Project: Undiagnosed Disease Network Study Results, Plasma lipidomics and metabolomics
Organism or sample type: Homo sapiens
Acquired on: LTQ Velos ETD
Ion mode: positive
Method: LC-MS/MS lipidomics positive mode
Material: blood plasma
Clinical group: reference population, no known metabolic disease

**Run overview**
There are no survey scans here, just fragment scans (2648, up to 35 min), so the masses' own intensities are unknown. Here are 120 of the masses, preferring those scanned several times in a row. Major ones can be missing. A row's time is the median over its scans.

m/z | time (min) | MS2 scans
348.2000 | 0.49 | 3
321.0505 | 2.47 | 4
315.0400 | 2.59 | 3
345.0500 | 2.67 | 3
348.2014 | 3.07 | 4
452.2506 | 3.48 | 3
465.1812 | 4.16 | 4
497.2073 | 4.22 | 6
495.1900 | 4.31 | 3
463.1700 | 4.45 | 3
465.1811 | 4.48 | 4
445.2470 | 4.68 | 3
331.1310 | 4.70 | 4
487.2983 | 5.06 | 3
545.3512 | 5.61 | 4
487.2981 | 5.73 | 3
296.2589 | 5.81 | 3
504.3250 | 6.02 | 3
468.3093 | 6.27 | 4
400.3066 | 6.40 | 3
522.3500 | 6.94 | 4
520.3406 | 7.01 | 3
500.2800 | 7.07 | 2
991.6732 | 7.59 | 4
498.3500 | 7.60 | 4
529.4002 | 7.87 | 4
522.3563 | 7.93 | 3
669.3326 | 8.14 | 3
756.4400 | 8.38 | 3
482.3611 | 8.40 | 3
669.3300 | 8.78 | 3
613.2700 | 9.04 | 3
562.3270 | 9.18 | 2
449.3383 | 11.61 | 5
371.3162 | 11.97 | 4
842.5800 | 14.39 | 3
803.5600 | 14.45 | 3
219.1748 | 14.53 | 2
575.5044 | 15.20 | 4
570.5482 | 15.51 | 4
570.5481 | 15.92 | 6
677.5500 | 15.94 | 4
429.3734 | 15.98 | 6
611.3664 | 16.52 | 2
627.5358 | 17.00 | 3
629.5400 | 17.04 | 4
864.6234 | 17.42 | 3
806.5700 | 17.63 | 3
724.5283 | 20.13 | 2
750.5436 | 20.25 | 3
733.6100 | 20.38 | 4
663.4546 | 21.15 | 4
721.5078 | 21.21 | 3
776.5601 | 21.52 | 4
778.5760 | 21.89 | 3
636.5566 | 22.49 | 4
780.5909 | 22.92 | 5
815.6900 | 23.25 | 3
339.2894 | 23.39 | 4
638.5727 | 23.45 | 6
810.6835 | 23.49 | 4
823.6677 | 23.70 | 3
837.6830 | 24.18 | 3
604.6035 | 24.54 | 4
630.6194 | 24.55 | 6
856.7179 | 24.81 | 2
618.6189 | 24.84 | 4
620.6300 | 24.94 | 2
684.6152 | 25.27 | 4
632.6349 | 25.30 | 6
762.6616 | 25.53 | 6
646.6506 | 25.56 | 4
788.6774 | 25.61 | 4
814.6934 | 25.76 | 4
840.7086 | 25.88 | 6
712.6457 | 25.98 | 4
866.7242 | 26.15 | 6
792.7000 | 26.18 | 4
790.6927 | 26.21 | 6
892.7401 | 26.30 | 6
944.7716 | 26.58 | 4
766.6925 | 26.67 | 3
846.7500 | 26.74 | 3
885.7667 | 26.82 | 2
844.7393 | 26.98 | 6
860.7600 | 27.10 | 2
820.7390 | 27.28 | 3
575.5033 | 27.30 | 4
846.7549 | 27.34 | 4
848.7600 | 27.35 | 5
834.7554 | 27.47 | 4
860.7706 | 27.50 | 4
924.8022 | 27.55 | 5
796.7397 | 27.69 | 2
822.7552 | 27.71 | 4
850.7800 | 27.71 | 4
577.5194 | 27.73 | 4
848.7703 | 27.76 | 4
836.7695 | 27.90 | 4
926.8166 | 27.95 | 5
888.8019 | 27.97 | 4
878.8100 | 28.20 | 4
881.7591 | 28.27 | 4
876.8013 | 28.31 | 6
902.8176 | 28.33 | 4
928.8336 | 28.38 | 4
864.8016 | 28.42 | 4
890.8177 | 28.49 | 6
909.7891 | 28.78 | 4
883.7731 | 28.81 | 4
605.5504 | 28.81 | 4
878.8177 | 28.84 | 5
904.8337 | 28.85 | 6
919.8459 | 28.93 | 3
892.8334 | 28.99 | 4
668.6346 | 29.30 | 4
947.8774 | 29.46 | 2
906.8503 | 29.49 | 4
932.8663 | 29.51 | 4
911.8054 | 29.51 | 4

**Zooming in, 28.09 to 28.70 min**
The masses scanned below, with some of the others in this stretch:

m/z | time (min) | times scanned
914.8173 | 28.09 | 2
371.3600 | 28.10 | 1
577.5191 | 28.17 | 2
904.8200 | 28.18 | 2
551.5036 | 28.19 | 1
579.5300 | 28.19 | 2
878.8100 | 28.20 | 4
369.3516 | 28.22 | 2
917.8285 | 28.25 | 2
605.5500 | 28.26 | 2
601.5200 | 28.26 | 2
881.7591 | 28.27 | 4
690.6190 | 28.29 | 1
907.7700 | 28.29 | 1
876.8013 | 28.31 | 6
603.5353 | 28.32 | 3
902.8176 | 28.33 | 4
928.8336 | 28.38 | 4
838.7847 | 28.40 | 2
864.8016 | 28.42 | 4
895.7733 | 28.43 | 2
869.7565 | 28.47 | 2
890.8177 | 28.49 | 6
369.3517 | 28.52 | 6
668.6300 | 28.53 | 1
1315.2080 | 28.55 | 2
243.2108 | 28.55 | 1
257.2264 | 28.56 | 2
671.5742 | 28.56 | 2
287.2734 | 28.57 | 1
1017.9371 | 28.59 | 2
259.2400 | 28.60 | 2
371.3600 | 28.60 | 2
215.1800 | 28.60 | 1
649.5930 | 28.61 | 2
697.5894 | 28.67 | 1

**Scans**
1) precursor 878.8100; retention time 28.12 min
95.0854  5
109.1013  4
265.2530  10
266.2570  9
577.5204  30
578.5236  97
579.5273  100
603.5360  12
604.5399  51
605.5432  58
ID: Ion formula probably C55H106NO6+. What was isolated is the M+2 isotope of that ion.

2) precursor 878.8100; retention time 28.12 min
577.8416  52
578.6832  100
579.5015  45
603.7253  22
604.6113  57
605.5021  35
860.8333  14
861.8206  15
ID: Ion formula probably C55H106NO6+. What was isolated is the M+2 isotope of that ion.

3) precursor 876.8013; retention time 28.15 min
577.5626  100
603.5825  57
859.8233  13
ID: Ion formula probably C55H106NO6+.

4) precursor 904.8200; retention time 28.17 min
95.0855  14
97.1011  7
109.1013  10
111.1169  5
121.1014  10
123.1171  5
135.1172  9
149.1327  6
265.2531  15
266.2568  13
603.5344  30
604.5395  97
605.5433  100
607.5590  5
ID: Ion formula probably C57H108NO6+. What was isolated is the M+2 isotope of that ion.

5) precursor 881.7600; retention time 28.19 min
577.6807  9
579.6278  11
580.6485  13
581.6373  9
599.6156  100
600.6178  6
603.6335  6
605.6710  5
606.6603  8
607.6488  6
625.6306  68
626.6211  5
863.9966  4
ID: C55H102NaO6+; most likely C55H102O6 as [M+Na]+. No structure assigned. This scan alone may not settle the call.
Peaks: 625.6306 C44H81O+ | 599.6156 C42H79O+

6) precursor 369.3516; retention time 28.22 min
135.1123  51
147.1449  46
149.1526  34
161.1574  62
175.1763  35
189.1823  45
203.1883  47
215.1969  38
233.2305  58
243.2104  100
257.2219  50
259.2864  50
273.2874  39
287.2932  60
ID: Ion formula probably C27H45+. Much of the strong signal is not assigned to this ion.

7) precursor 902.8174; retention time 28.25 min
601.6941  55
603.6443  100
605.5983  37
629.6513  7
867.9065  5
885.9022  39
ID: Composition C57H108NO6+; not identified further. This scan alone may not settle the call.

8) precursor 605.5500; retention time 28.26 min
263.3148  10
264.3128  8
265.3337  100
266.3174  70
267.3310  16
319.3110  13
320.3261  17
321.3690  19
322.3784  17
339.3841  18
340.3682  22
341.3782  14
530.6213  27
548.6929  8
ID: Composition C39H73O4+; not identified further. This scan alone may not settle the call.

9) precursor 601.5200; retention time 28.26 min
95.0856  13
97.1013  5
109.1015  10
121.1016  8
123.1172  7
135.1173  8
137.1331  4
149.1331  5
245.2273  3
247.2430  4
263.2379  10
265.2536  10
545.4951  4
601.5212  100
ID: Ion formula probably C39H69O4+.
Peaks: 601.5212 C39H69O4+ precursor | 545.4951 C36H65O3+ (loss of C3H4O) | 265.2536 C18H33O+ | 263.2379 C18H31O+ | 247.2430 C18H31+ | 245.2273 C18H29+ | 149.1331 C11H17+ | 137.1331 C10H17+ | 135.1173 C10H15+ | 123.1172 C9H15+ | 121.1016 C9H13+ | 109.1015 C8H13+ | 97.1013 C7H13+ | 95.0856 C7H11+

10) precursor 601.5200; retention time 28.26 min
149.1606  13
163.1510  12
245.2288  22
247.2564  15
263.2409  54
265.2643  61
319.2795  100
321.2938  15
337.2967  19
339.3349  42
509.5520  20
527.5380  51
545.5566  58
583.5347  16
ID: Ion formula probably C39H69O4+.

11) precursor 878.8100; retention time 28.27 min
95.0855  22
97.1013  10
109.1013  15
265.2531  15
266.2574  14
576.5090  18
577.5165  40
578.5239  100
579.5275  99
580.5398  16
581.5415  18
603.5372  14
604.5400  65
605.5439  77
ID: Ion formula probably C55H106NO6+. What was isolated is the M+2 isotope of that ion.

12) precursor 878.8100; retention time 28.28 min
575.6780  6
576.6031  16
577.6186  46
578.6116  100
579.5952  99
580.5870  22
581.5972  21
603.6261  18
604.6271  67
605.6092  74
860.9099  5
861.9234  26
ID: Ion formula probably C55H106NO6+. What was isolated is the M+2 isotope of that ion.

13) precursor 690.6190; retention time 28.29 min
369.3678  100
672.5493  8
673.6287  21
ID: Ion formula probably C47H80NO2+. This scan alone may not settle the call. Much of the strong signal is not assigned to this ion.

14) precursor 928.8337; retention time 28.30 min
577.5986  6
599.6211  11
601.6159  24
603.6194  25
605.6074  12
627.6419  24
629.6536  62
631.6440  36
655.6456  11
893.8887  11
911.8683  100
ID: Ion formula probably C59H110NO6+.

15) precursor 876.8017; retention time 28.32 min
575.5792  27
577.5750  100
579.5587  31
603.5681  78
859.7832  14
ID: Comes out with scan 5, and together they fit one molecule, C55H102O6, as [M+Na]+ there and [M+NH4]+ here. So this ion is probably C55H106NO6+.

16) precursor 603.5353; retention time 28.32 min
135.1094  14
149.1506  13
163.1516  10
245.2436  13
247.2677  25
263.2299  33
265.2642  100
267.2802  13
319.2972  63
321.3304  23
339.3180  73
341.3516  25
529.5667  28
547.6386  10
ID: Ion formula probably C39H71O4+.

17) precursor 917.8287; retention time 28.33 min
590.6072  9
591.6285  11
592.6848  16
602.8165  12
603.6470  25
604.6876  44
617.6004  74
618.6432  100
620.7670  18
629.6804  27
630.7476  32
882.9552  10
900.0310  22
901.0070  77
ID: Ion formula probably C57H109N2O6+. This ion alone may not settle the call.
Peaks: 617.6004 C40H77N2O2+ | 603.6470 C42H83O+

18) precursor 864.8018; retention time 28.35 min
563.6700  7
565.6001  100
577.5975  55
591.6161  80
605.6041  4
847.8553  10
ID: Composition C54H106NO6+; not identified further. This scan alone may not settle the call.

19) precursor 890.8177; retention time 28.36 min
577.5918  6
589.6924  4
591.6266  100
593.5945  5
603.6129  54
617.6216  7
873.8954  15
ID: Composition C56H108NO6+; not identified further. This scan alone may not settle the call.

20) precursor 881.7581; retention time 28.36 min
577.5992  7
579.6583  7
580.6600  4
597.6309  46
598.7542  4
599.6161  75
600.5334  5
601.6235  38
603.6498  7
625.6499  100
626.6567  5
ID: C55H102NaO6+; most likely C55H102O6 as [M+Na]+. No structure assigned. Class: Glycerolipids. This scan alone may not settle the call.
Peaks: 625.6499 C41H85O3+ | 599.6161 C42H79O+

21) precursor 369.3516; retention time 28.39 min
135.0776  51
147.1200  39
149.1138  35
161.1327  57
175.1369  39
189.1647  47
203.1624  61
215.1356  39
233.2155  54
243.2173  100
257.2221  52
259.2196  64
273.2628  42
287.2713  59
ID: Ion formula probably C27H45+. This scan alone may not settle the call. Much of the strong signal is not assigned to this ion.

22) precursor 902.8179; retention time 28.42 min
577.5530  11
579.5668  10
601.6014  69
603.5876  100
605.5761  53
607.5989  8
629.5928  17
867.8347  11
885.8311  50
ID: Composition C57H108NO6+; not identified further. This scan alone may not settle the call.

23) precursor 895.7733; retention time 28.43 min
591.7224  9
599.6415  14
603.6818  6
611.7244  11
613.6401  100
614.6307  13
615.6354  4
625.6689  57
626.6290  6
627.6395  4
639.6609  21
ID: Composition C56H104NaO6+; not identified further. This scan alone may not settle the call.

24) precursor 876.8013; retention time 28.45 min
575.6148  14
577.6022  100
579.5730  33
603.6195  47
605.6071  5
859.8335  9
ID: This mass peaks at the same time as that of scan 5, and the two masses fit one molecule, C55H102O6, as [M+Na]+ there and [M+NH4]+ here. So this ion is probably C55H106NO6+.

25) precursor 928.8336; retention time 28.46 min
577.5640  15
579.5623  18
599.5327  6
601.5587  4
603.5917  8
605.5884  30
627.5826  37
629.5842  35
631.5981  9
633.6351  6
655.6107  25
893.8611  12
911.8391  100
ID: Composition C59H110NO6+; not identified further.

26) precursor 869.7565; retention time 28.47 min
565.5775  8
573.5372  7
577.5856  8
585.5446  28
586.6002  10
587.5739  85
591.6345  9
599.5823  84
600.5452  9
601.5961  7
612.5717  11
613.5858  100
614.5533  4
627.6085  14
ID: Composition C54H102NaO6+; not identified further. This scan alone may not settle the call.

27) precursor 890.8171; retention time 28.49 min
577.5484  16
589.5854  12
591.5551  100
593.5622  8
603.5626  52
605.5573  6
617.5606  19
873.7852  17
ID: Ion formula probably C56H108NO6+. This scan alone may not settle the call.

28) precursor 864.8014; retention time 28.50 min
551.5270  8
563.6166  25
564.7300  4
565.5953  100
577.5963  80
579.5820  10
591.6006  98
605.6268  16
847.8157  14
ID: Ion formula probably C54H106NO6+.

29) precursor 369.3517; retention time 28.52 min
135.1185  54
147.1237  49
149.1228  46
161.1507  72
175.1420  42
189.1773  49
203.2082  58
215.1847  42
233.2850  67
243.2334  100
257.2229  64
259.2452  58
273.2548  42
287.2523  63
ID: Composition C27H45+; not identified further. This scan alone may not settle the call. Much of the strong signal is not assigned to this ion.

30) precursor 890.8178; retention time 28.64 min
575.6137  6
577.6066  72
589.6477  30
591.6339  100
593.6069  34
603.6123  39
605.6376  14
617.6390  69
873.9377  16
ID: Ion formula probably C56H108NO6+. This scan alone may not settle the call.

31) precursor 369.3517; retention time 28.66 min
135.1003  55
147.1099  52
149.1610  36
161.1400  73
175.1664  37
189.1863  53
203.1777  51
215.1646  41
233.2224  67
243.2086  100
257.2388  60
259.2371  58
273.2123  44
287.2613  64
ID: Ion formula probably C27H45+. This scan alone may not settle the call. Much of the strong signal is not assigned to this ion.

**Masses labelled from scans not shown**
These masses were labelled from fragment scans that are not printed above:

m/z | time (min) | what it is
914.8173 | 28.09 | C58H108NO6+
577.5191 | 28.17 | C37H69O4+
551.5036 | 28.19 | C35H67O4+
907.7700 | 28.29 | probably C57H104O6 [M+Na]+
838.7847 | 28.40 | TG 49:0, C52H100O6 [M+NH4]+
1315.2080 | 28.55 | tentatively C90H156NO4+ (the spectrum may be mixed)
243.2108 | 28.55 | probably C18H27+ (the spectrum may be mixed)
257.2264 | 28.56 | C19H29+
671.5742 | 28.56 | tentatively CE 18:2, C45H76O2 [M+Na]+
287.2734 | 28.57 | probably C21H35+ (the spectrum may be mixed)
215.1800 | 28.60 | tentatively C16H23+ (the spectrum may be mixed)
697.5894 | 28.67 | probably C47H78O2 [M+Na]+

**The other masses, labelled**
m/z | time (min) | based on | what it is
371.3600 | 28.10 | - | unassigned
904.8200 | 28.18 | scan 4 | perhaps an isotope peak of C57H108NO6+
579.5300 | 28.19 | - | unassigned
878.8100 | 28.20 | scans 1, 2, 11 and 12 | perhaps an isotope peak of C55H106NO6+
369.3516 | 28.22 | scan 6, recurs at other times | tentatively C27H45+ (the spectrum may be mixed) (perhaps background, or a peak's tail)
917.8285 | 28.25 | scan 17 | tentatively C57H109N2O6+
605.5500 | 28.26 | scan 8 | probably C39H73O4+
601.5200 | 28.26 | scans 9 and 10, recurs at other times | tentatively C39H69O4+ (perhaps background, or a peak's tail)
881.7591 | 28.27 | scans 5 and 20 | probably C55H102O6 [M+Na]+
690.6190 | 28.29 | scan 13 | tentatively C47H80NO2+ (the spectrum may be mixed)
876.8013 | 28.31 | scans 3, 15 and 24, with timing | probably [M+NH4]+ of the molecule that gives 881.7591 (C55H102O6)
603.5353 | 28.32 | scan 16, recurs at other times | tentatively C39H71O4+ (perhaps background, or a peak's tail)
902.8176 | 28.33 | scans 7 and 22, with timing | probably [M+NH4]+ of the molecule that gives 907.7700 (C57H104O6)
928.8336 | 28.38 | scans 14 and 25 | tentatively C59H110NO6+
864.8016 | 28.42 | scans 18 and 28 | probably C54H106NO6+
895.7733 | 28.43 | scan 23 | probably C56H104NaO6+
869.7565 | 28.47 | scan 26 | probably C54H102NaO6+
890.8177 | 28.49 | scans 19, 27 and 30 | probably C56H108NO6+
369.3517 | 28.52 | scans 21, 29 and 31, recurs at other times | tentatively C27H45+ (the spectrum may be mixed) (perhaps background, or a peak's tail)
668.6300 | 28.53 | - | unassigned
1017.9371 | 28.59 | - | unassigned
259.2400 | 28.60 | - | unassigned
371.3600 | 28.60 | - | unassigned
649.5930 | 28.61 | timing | probably [M+H]+ of the molecule that gives 671.5742 (tentatively CE 18:2)

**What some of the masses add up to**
- At 28.27 min, 2 masses probably come from one molecule, C55H102O6: 881.7591 [M+Na]+ and 876.8013 [M+NH4]+.
- At 28.29 min, 2 masses probably come from one molecule, C57H104O6: 907.7700 [M+Na]+ and 902.8176 [M+NH4]+.
- At 28.56 min, 2 masses probably come from one molecule, tentatively CE 18:2 (C45H76O2): 671.5742 [M+Na]+ and 649.5930 [M+H]+.